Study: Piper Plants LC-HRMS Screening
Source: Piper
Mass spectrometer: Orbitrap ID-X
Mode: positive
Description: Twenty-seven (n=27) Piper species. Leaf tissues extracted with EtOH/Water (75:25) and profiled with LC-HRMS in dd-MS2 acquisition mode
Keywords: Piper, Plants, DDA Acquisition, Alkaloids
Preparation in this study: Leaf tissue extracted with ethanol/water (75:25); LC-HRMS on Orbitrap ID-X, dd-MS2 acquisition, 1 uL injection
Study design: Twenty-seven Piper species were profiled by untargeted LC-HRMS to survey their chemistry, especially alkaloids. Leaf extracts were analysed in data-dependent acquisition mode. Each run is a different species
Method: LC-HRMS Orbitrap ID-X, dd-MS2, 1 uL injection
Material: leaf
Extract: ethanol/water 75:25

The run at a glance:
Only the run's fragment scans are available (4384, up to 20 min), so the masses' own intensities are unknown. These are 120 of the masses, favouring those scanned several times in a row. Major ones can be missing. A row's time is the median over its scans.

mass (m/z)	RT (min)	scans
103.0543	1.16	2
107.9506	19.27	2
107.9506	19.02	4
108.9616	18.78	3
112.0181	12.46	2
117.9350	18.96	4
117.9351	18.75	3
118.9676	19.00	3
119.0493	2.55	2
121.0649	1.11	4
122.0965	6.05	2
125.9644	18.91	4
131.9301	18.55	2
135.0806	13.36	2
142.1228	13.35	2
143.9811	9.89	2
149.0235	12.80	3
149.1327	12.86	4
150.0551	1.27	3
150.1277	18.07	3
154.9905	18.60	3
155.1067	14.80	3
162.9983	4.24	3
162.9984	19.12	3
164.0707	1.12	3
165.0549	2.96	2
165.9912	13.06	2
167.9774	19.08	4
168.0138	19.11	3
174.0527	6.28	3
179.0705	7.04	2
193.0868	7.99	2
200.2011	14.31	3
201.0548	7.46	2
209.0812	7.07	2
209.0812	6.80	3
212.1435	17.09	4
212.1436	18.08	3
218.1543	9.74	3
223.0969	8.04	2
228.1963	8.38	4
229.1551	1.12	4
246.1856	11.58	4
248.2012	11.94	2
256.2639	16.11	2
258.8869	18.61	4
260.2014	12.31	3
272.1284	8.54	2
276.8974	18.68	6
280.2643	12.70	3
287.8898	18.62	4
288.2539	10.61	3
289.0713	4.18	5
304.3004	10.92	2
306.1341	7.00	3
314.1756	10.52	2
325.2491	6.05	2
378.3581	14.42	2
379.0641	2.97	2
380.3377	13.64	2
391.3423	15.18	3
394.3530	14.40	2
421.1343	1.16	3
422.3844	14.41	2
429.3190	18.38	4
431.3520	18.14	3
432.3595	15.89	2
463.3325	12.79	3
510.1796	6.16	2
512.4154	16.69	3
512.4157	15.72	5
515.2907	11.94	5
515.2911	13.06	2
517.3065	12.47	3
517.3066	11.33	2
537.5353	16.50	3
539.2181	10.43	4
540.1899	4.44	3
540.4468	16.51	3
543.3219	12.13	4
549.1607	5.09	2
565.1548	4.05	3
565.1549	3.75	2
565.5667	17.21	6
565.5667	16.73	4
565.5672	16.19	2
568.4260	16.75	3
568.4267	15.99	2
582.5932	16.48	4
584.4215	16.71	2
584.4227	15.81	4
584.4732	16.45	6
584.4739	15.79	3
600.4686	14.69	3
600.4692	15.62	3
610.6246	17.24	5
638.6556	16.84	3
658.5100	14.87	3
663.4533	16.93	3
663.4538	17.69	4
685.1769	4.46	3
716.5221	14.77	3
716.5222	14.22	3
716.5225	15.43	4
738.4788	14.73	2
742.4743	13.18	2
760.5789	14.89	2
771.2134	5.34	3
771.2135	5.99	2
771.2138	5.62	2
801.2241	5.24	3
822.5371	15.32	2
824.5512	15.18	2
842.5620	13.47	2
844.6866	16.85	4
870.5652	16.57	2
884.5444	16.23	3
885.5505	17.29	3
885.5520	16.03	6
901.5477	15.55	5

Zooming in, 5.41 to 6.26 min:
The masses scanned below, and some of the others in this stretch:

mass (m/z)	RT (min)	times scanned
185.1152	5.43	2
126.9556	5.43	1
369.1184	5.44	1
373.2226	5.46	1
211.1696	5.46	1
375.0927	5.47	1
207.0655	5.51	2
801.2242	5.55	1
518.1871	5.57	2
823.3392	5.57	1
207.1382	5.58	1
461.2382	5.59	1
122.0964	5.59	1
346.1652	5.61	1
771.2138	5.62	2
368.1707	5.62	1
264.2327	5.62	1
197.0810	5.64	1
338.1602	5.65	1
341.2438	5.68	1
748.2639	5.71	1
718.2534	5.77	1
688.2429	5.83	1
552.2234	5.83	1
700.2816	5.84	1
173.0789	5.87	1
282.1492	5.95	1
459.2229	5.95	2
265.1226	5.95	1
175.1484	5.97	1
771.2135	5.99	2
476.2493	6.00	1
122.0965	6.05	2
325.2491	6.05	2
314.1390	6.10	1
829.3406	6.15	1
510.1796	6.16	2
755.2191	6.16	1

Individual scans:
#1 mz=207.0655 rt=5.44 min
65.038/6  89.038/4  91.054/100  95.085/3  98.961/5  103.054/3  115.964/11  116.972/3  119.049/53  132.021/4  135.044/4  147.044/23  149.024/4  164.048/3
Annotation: The ion is C11H11O4+. Class: Cinnamic acids and derivatives.
Peak assignments:
  65.038 C5H5+
  89.038 C7H5+
  91.054 C7H7+
  119.049 C8H7O+ (C3H4O3 lost)
  147.044 C9H7O2+ (C2H4O2 lost)

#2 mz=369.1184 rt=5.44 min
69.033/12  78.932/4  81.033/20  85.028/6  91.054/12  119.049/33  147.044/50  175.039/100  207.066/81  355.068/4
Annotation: The ion is C17H21O9+. Class: Cinnamic acids and derivatives.
Peak assignments:
  69.033 C4H5O+
  81.033 C5H5O+
  85.028 C4H5O2+
  91.054 C7H7+
  119.049 C8H7O+
  147.044 C9H7O2+
  175.039 C10H7O3+
  207.066 C11H11O4+

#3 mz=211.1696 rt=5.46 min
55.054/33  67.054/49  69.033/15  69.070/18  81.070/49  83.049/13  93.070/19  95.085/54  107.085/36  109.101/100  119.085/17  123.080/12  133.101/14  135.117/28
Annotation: The ion is C13H23O2+.
Peak assignments:
  55.054 C4H7+
  67.054 C5H7+
  69.033 C4H5O+
  69.070 C5H9+
  81.070 C6H9+
  83.049 C5H7O+
  93.070 C7H9+
  95.085 C7H11+
  107.085 C8H11+
  109.101 C8H13+
  123.080 C8H11O+ (C5H12O lost)
  133.101 C10H13+
  135.117 C10H15+ (C3H8O2 lost)

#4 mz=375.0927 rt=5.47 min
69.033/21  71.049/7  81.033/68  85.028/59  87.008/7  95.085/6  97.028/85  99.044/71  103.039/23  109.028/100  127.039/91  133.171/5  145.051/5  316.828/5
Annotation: The ion is C15H19O11+.
Peak assignments:
  69.033 C4H5O+
  71.049 C4H7O+
  81.033 C5H5O+
  85.028 C4H5O2+
  87.008 C3H3O3+
  95.085 C7H11+
  97.028 C5H5O2+
  99.044 C5H7O2+
  103.039 C4H7O3+
  109.028 C6H5O2+
  127.039 C6H7O3+

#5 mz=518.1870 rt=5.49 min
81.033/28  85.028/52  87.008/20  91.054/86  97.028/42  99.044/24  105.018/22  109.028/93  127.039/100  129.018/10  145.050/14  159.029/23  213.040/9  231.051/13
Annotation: Ion C22H32NO13+, likely [M+NH4]+ of C22H28O13; structure open.
Peak assignments:
  81.033 C5H5O+
  85.028 C4H5O2+
  87.008 C3H3O3+
  91.054 C7H7+
  97.028 C5H5O2+
  99.044 C5H7O2+
  105.018 C3H5O4+
  109.028 C6H5O2+
  127.039 C6H7O3+
  129.018 C5H5O4+
  145.050 C6H9O4+
  159.029 C6H7O5+
  213.040 C9H9O6+
  231.051 C9H11O7+

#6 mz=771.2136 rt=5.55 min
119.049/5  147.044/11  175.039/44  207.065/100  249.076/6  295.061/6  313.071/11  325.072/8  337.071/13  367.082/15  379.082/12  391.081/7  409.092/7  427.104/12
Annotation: The ion is C37H39O18+.
Peak assignments:
  119.049 C8H7O+
  147.044 C9H7O2+
  175.039 C10H7O3+
  207.065 C11H11O4+
  249.076 C13H13O5+
  313.071 C17H13O6+
  337.071 C19H13O6+
  367.082 C20H15O7+
  379.082 C21H15O7+
  391.081 C22H15O7+
  409.092 C22H17O8+

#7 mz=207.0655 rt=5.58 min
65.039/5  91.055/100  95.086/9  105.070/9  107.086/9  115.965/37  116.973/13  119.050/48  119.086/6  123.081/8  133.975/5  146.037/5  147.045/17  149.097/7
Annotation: The ion is C11H11O4+. Possibly formed in the source.
Peak assignments:
  65.039 C5H5+
  91.055 C7H7+
  105.070 C8H9+
  107.086 C8H11+ (C3O4 lost)
  119.050 C8H7O+ (C3H4O3 lost)
  119.086 C9H11+ (C2O4 lost)
  123.081 C8H11O+ (C3O3 lost)

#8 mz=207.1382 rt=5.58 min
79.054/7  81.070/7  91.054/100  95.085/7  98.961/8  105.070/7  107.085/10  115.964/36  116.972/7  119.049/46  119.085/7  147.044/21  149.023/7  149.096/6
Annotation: The ion is C13H19O2+.
Peak assignments:
  79.054 C6H7+
  81.070 C6H9+
  91.054 C7H7+
  95.085 C7H11+
  105.070 C8H9+
  107.085 C8H11+
  119.049 C8H7O+ (C5H12O lost)
  119.085 C9H11+ (C4H8O2 lost)
  149.096 C10H13O+ (C3H6O lost)

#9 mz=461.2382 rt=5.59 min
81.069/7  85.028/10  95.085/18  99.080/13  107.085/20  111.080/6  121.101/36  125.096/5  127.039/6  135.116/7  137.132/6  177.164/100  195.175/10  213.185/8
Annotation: The ion is C22H37O10+.
Peak assignments:
  81.069 C6H9+
  85.028 C4H5O2+
  95.085 C7H11+
  99.080 C6H11O+
  107.085 C8H11+
  111.080 C7H11O+
  121.101 C9H13+
  125.096 C8H13O+
  127.039 C6H7O3+
  135.116 C10H15+
  137.132 C10H17+
  177.164 C13H21+
  195.175 C13H23O+
  213.185 C13H25O2+

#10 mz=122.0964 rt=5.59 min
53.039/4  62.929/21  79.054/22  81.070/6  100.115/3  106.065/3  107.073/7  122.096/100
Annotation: Ion C8H12N+, likely [M+H]+ of C8H11N; structure open. Class: Pyridines and derivatives.
Chance of each structure for C8H11N [M+H]+:
  2,4,6-Trimethylpyridine, Cc1cc(C)nc(C)c1 43%
  2,3,6-trimethylpyridine, Cc1ccc(C)c(C)n1 4%
  not listed 53%
Peak assignments:
  53.039 C4H5+ (C4H7N lost)
  79.054 C6H7+ (C2H5N lost)
  81.070 C6H9+ (C2H3N lost)
  106.065 C7H8N+ (CH4 lost)
  107.073 C7H9N+•
  122.096 precursor

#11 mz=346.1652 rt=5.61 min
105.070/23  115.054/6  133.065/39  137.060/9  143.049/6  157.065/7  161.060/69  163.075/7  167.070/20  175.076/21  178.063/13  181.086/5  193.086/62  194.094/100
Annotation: The ion is C19H24NO5+.
Peak assignments:
  105.070 C8H9+
  115.054 C9H7+
  133.065 C9H9O+
  137.060 C8H9O2+
  143.049 C10H7O+
  157.065 C11H9O+
  161.060 C10H9O2+
  163.075 C10H11O2+
  167.070 C9H11O3+
  175.076 C11H11O2+
  178.063 C10H10O3+•
  181.086 C10H13O3+
  193.086 C11H13O3+
  194.094 C11H14O3+•

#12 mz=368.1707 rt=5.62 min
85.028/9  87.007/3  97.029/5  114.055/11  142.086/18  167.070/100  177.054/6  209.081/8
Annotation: The ion is C18H26NO7+.
Peak assignments:
  85.028 C4H5O2+
  97.029 C5H5O2+
  114.055 C5H8NO2+
  142.086 C7H12NO2+
  167.070 C9H11O3+
  177.054 C10H9O3+
  209.081 C11H13O4+

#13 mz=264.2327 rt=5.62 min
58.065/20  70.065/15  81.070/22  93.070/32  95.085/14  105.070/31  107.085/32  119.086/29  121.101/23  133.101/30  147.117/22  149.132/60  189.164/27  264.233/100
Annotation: Ion C17H30NO+, likely [M+H]+ of C17H29NO; structure open.
Peak assignments:
  58.065 C3H8N+
  70.065 C4H8N+
  81.070 C6H9+
  93.070 C7H9+
  95.085 C7H11+
  105.070 C8H9+
  107.085 C8H11+
  119.086 C9H11+
  121.101 C9H13+
  133.101 C10H13+
  147.117 C11H15+
  149.132 C11H17+
  189.164 C14H21+ (C3H9NO lost)
  264.233 precursor

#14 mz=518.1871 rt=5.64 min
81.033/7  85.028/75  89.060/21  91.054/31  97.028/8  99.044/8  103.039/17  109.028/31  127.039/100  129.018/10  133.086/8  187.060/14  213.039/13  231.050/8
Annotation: Ion C22H32NO13+, likely [M+NH4]+ of C22H28O13; structure open.
Peak assignments:
  81.033 C5H5O+
  85.028 C4H5O2+
  89.060 C4H9O2+
  91.054 C7H7+
  97.028 C5H5O2+
  99.044 C5H7O2+
  103.039 C4H7O3+
  109.028 C6H5O2+
  127.039 C6H7O3+
  129.018 C5H5O4+
  133.086 C6H13O3+
  187.060 C8H11O5+
  213.039 C9H9O6+
  231.050 C9H11O7+

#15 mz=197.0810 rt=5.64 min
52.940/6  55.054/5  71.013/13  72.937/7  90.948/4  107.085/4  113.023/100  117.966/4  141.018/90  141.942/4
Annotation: Ion C10H13O4+, likely [M+H]+ of C10H12O4; structure open.
Peak assignments:
  55.054 C4H7+
  71.013 C3H3O2+
  107.085 C8H11+ (C2H2O4 lost)
  113.023 C5H5O3+ (C5H8O lost)
  141.018 C6H5O4+ (C4H8 lost)

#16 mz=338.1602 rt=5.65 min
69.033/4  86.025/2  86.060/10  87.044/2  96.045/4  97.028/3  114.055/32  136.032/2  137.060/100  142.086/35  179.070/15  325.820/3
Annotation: The ion is C17H24NO6+.
Peak assignments:
  86.060 C4H8NO+
  114.055 C5H8NO2+
  137.060 C8H9O2+
  142.086 C7H12NO2+
  179.070 C10H11O3+

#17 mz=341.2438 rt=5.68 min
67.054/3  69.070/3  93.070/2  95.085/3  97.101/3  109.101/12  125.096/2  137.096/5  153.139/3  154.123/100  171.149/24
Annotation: Ion C18H33N2O4+, likely [M+H]+ of C18H32N2O4; structure open. Class: Fatty Acyls.
Peak assignments:
  109.101 C8H13+
  137.096 C9H13O+
  154.123 C9H16NO+
  171.149 C9H19N2O+

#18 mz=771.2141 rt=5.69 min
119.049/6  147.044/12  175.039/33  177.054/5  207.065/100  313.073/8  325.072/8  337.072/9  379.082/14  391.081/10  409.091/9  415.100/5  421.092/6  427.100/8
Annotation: The ion is C37H39O18+.
Peak assignments:
  119.049 C8H7O+
  147.044 C9H7O2+
  175.039 C10H7O3+
  177.054 C10H9O3+
  207.065 C11H11O4+
  325.072 C18H13O6+
  379.082 C21H15O7+
  391.081 C22H15O7+
  409.091 C22H17O8+
  415.100 C21H19O9+
  421.092 C23H17O8+

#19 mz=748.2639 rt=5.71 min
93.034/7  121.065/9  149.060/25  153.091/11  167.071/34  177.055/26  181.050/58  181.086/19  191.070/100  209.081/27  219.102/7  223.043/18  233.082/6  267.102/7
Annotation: Tentative formulas, best first: C36H46NO14S+, score 0.24. By mass alone: 167.071 C9H11O3+, 153.091 C9H13O2+, 121.065 C8H9O+, 93.034 C6H5O+.

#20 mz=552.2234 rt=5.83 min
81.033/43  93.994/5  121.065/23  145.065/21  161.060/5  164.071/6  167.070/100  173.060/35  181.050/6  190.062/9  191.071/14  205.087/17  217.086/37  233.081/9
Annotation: Ion formula probably C30H34NO9+.
Peak assignments:
  81.033 C5H5O+
  121.065 C8H9O+
  145.065 C10H9O+
  161.060 C10H9O2+
  164.071 C9H10NO2+
  167.070 C9H11O3+
  173.060 C11H9O2+
  181.050 C9H9O4+
  191.071 C11H11O3+
  205.087 C12H13O3+
  217.086 C13H13O3+
  233.081 C13H13O4+

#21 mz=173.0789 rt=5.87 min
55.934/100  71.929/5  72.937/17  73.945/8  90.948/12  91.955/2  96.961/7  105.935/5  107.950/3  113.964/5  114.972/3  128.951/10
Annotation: Reads as inorganic or metal-containing ion.

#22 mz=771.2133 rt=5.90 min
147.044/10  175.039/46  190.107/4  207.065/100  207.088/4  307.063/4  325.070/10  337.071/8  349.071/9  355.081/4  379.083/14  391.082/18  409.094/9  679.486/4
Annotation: The ion is C37H39O18+. Class: Flavonoids.
Peak assignments:
  147.044 C9H7O2+
  175.039 C10H7O3+
  207.065 C11H11O4+
  325.070 C18H13O6+
  337.071 C19H13O6+
  349.071 C20H13O6+
  355.081 C19H15O7+
  391.082 C22H15O7+

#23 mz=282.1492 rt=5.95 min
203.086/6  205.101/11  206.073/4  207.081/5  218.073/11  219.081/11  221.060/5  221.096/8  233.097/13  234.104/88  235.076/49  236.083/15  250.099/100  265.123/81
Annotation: The ion is C18H20NO2+.
Peak assignments:
  203.086 C16H11+
  205.101 C16H13+ (C2H7NO2 lost)
  207.081 C15H11O+ (C3H9NO lost)
  218.073 C16H10O+•
  219.081 C16H11O+
  221.096 C16H13O+ (C2H7NO lost)
  233.097 C17H13O+
  234.104 C17H14O+•
  236.083 C16H12O2+•
  250.099 C17H14O2+•
  265.123 C18H17O2+ (NH3 lost)

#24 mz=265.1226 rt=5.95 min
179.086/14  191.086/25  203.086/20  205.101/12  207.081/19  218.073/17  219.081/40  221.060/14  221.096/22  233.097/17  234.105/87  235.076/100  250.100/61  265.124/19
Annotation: The ion is C18H17O2+.
Peak assignments:
  179.086 C14H11+ (C4H6O2 lost)
  191.086 C15H11+ (C3H6O2 lost)
  203.086 C16H11+ (C2H6O2 lost)
  205.101 C16H13+ (C2H4O2 lost)
  207.081 C15H11O+ (C3H6O lost)
  218.073 C16H10O+•
  219.081 C16H11O+ (C2H6O lost)
  221.060 C15H9O2+ (C3H8 lost)
  221.096 C16H13O+ (C2H4O lost)
  233.097 C17H13O+ (CH4O lost)
  234.105 C17H14O+•
  235.076 C16H11O2+ (C2H6 lost)
  250.100 C17H14O2+•
  265.124 precursor

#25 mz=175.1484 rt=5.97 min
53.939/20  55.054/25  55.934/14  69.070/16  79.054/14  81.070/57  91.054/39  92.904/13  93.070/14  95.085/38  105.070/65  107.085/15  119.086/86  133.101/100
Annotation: The ion is C13H19+.
Peak assignments:
  55.054 C4H7+
  69.070 C5H9+
  79.054 C6H7+ (C7H12 lost)
  81.070 C6H9+ (C7H10 lost)
  91.054 C7H7+ (C6H12 lost)
  93.070 C7H9+ (C6H10 lost)
  95.085 C7H11+ (C6H8 lost)
  105.070 C8H9+ (C5H10 lost)
  107.085 C8H11+ (C5H8 lost)
  119.086 C9H11+ (C4H8 lost)
  133.101 C10H13+ (C3H6 lost)

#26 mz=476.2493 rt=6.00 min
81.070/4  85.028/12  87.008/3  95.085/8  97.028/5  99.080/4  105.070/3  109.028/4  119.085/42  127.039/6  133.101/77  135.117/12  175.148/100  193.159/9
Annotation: Ion C22H38NO10+, likely [M+NH4]+ of C22H34O10; structure open. Class: Prenol lipids.
Peak assignments:
  85.028 C4H5O2+
  95.085 C7H11+
  97.028 C5H5O2+
  99.080 C6H11O+
  109.028 C6H5O2+
  119.085 C9H11+
  127.039 C6H7O3+
  133.101 C10H13+
  135.117 C10H15+
  175.148 C13H19+
  193.159 C13H21O+

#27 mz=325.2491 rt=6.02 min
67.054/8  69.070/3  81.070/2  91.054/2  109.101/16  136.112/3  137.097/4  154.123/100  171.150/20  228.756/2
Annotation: Ion C18H33N2O3+, likely [M+H]+ of C18H32N2O3; structure open.
Peak assignments:
  67.054 C5H7+
  109.101 C8H13+
  137.097 C9H13O+
  154.123 C9H16NO+
  171.150 C9H19N2O+

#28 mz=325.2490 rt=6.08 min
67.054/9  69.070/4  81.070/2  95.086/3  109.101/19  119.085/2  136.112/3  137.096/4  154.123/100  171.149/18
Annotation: Ion C18H33N2O3+, likely [M+H]+ of C18H32N2O3; structure open.
Peak assignments:
  67.054 C5H7+
  69.070 C5H9+
  109.101 C8H13+
  137.096 C9H13O+
  154.123 C9H16NO+
  171.149 C9H19N2O+

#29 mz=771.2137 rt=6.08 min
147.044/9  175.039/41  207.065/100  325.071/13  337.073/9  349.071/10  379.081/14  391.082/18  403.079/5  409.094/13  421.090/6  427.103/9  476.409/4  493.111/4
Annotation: The ion is C37H39O18+.
Peak assignments:
  147.044 C9H7O2+
  175.039 C10H7O3+
  207.065 C11H11O4+
  325.071 C18H13O6+
  349.071 C20H13O6+
  379.081 C21H15O7+
  391.082 C22H15O7+
  421.090 C23H17O8+
  427.103 C22H19O9+

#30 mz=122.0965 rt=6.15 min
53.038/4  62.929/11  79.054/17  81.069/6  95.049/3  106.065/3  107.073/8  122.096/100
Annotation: The ion is C8H12N+. Class: Pyridines and derivatives.
Peak assignments:
  53.038 C4H5+ (C4H7N lost)
  79.054 C6H7+ (C2H5N lost)
  81.069 C6H9+ (C2H3N lost)
  106.065 C7H8N+ (CH4 lost)
  107.073 C7H9N+•
  122.096 precursor

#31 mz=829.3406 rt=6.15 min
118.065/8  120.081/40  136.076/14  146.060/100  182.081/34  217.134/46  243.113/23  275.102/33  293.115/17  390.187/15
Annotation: By mass alone: 120.081 C8H10N+, 118.065 C8H8N+.

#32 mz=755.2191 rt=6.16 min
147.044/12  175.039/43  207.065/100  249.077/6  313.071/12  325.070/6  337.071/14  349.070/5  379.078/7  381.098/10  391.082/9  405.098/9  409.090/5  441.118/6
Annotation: Ion C37H39O17+, likely [M+H]+ of C37H38O17; structure open. Class: Flavonoids.
Peak assignments:
  147.044 C9H7O2+
  175.039 C10H7O3+
  207.065 C11H11O4+
  313.071 C17H13O6+
  325.070 C18H13O6+
  337.071 C19H13O6+
  349.070 C20H13O6+
  381.098 C21H17O7+
  391.082 C22H15O7+
  405.098 C23H17O7+
  409.090 C22H17O8+
  441.118 C23H21O9+

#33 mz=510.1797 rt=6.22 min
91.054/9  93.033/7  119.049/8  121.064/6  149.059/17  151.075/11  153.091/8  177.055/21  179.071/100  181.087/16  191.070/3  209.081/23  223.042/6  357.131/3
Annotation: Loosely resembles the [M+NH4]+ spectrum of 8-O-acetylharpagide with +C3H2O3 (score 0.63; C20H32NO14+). Tentative formulas, best first: C18H33NNaO14+, score 0.36. By mass alone: 153.091 C9H13O2+, 121.064 C8H9O+, 93.033 C6H5O+, 91.054 C7H7+.

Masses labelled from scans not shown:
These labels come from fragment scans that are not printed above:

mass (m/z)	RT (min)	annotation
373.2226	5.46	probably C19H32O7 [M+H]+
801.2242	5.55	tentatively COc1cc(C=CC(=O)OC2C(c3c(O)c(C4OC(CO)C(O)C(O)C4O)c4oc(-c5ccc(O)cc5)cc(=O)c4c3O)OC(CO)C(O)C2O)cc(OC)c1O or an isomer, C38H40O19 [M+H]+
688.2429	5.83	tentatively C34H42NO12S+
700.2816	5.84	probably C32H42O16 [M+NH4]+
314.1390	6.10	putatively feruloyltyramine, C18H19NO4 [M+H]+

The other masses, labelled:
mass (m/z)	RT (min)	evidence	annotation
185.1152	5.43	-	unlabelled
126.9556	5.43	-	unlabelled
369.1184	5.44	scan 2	C17H21O9+
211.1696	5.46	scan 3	C13H23O2+
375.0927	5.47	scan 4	C15H19O11+
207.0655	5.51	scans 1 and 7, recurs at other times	C11H11O4+ (perhaps background, or a peak's tail)
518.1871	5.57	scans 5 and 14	probably C22H28O13 [M+NH4]+
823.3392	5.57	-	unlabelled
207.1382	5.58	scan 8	C13H19O2+
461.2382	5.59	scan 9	C22H37O10+
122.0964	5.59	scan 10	probably C8H11N [M+H]+
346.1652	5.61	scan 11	C19H24NO5+
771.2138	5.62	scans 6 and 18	C37H39O18+
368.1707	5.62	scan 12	C18H26NO7+
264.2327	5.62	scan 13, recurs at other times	probably C17H29NO [M+H]+ (perhaps background, or a peak's tail)
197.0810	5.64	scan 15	probably C10H12O4 [M+H]+
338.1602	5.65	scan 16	C17H24NO6+
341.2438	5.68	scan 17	probably C18H32N2O4 [M+H]+
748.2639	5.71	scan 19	unlabelled
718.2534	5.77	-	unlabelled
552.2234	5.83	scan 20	tentatively C30H34NO9+
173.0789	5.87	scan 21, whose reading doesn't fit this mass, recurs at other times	unlabelled (perhaps background, or a peak's tail)
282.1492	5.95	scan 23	C18H20NO2+
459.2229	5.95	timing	probably [M+H]+ of the molecule that gives 476.2493 (C22H34O10)
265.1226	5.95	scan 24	C18H17O2+
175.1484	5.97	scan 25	C13H19+
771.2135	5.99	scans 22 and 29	C37H39O18+
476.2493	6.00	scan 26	probably C22H34O10 [M+NH4]+
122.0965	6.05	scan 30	C8H12N+
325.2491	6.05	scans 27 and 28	probably C18H32N2O3 [M+H]+
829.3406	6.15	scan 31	unlabelled
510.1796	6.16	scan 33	unlabelled
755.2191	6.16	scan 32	probably C37H38O17 [M+H]+

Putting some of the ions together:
- At 6.00 min, 2 masses probably come from one molecule, C22H34O10: 476.2493 [M+NH4]+ and 459.2229 [M+H]+.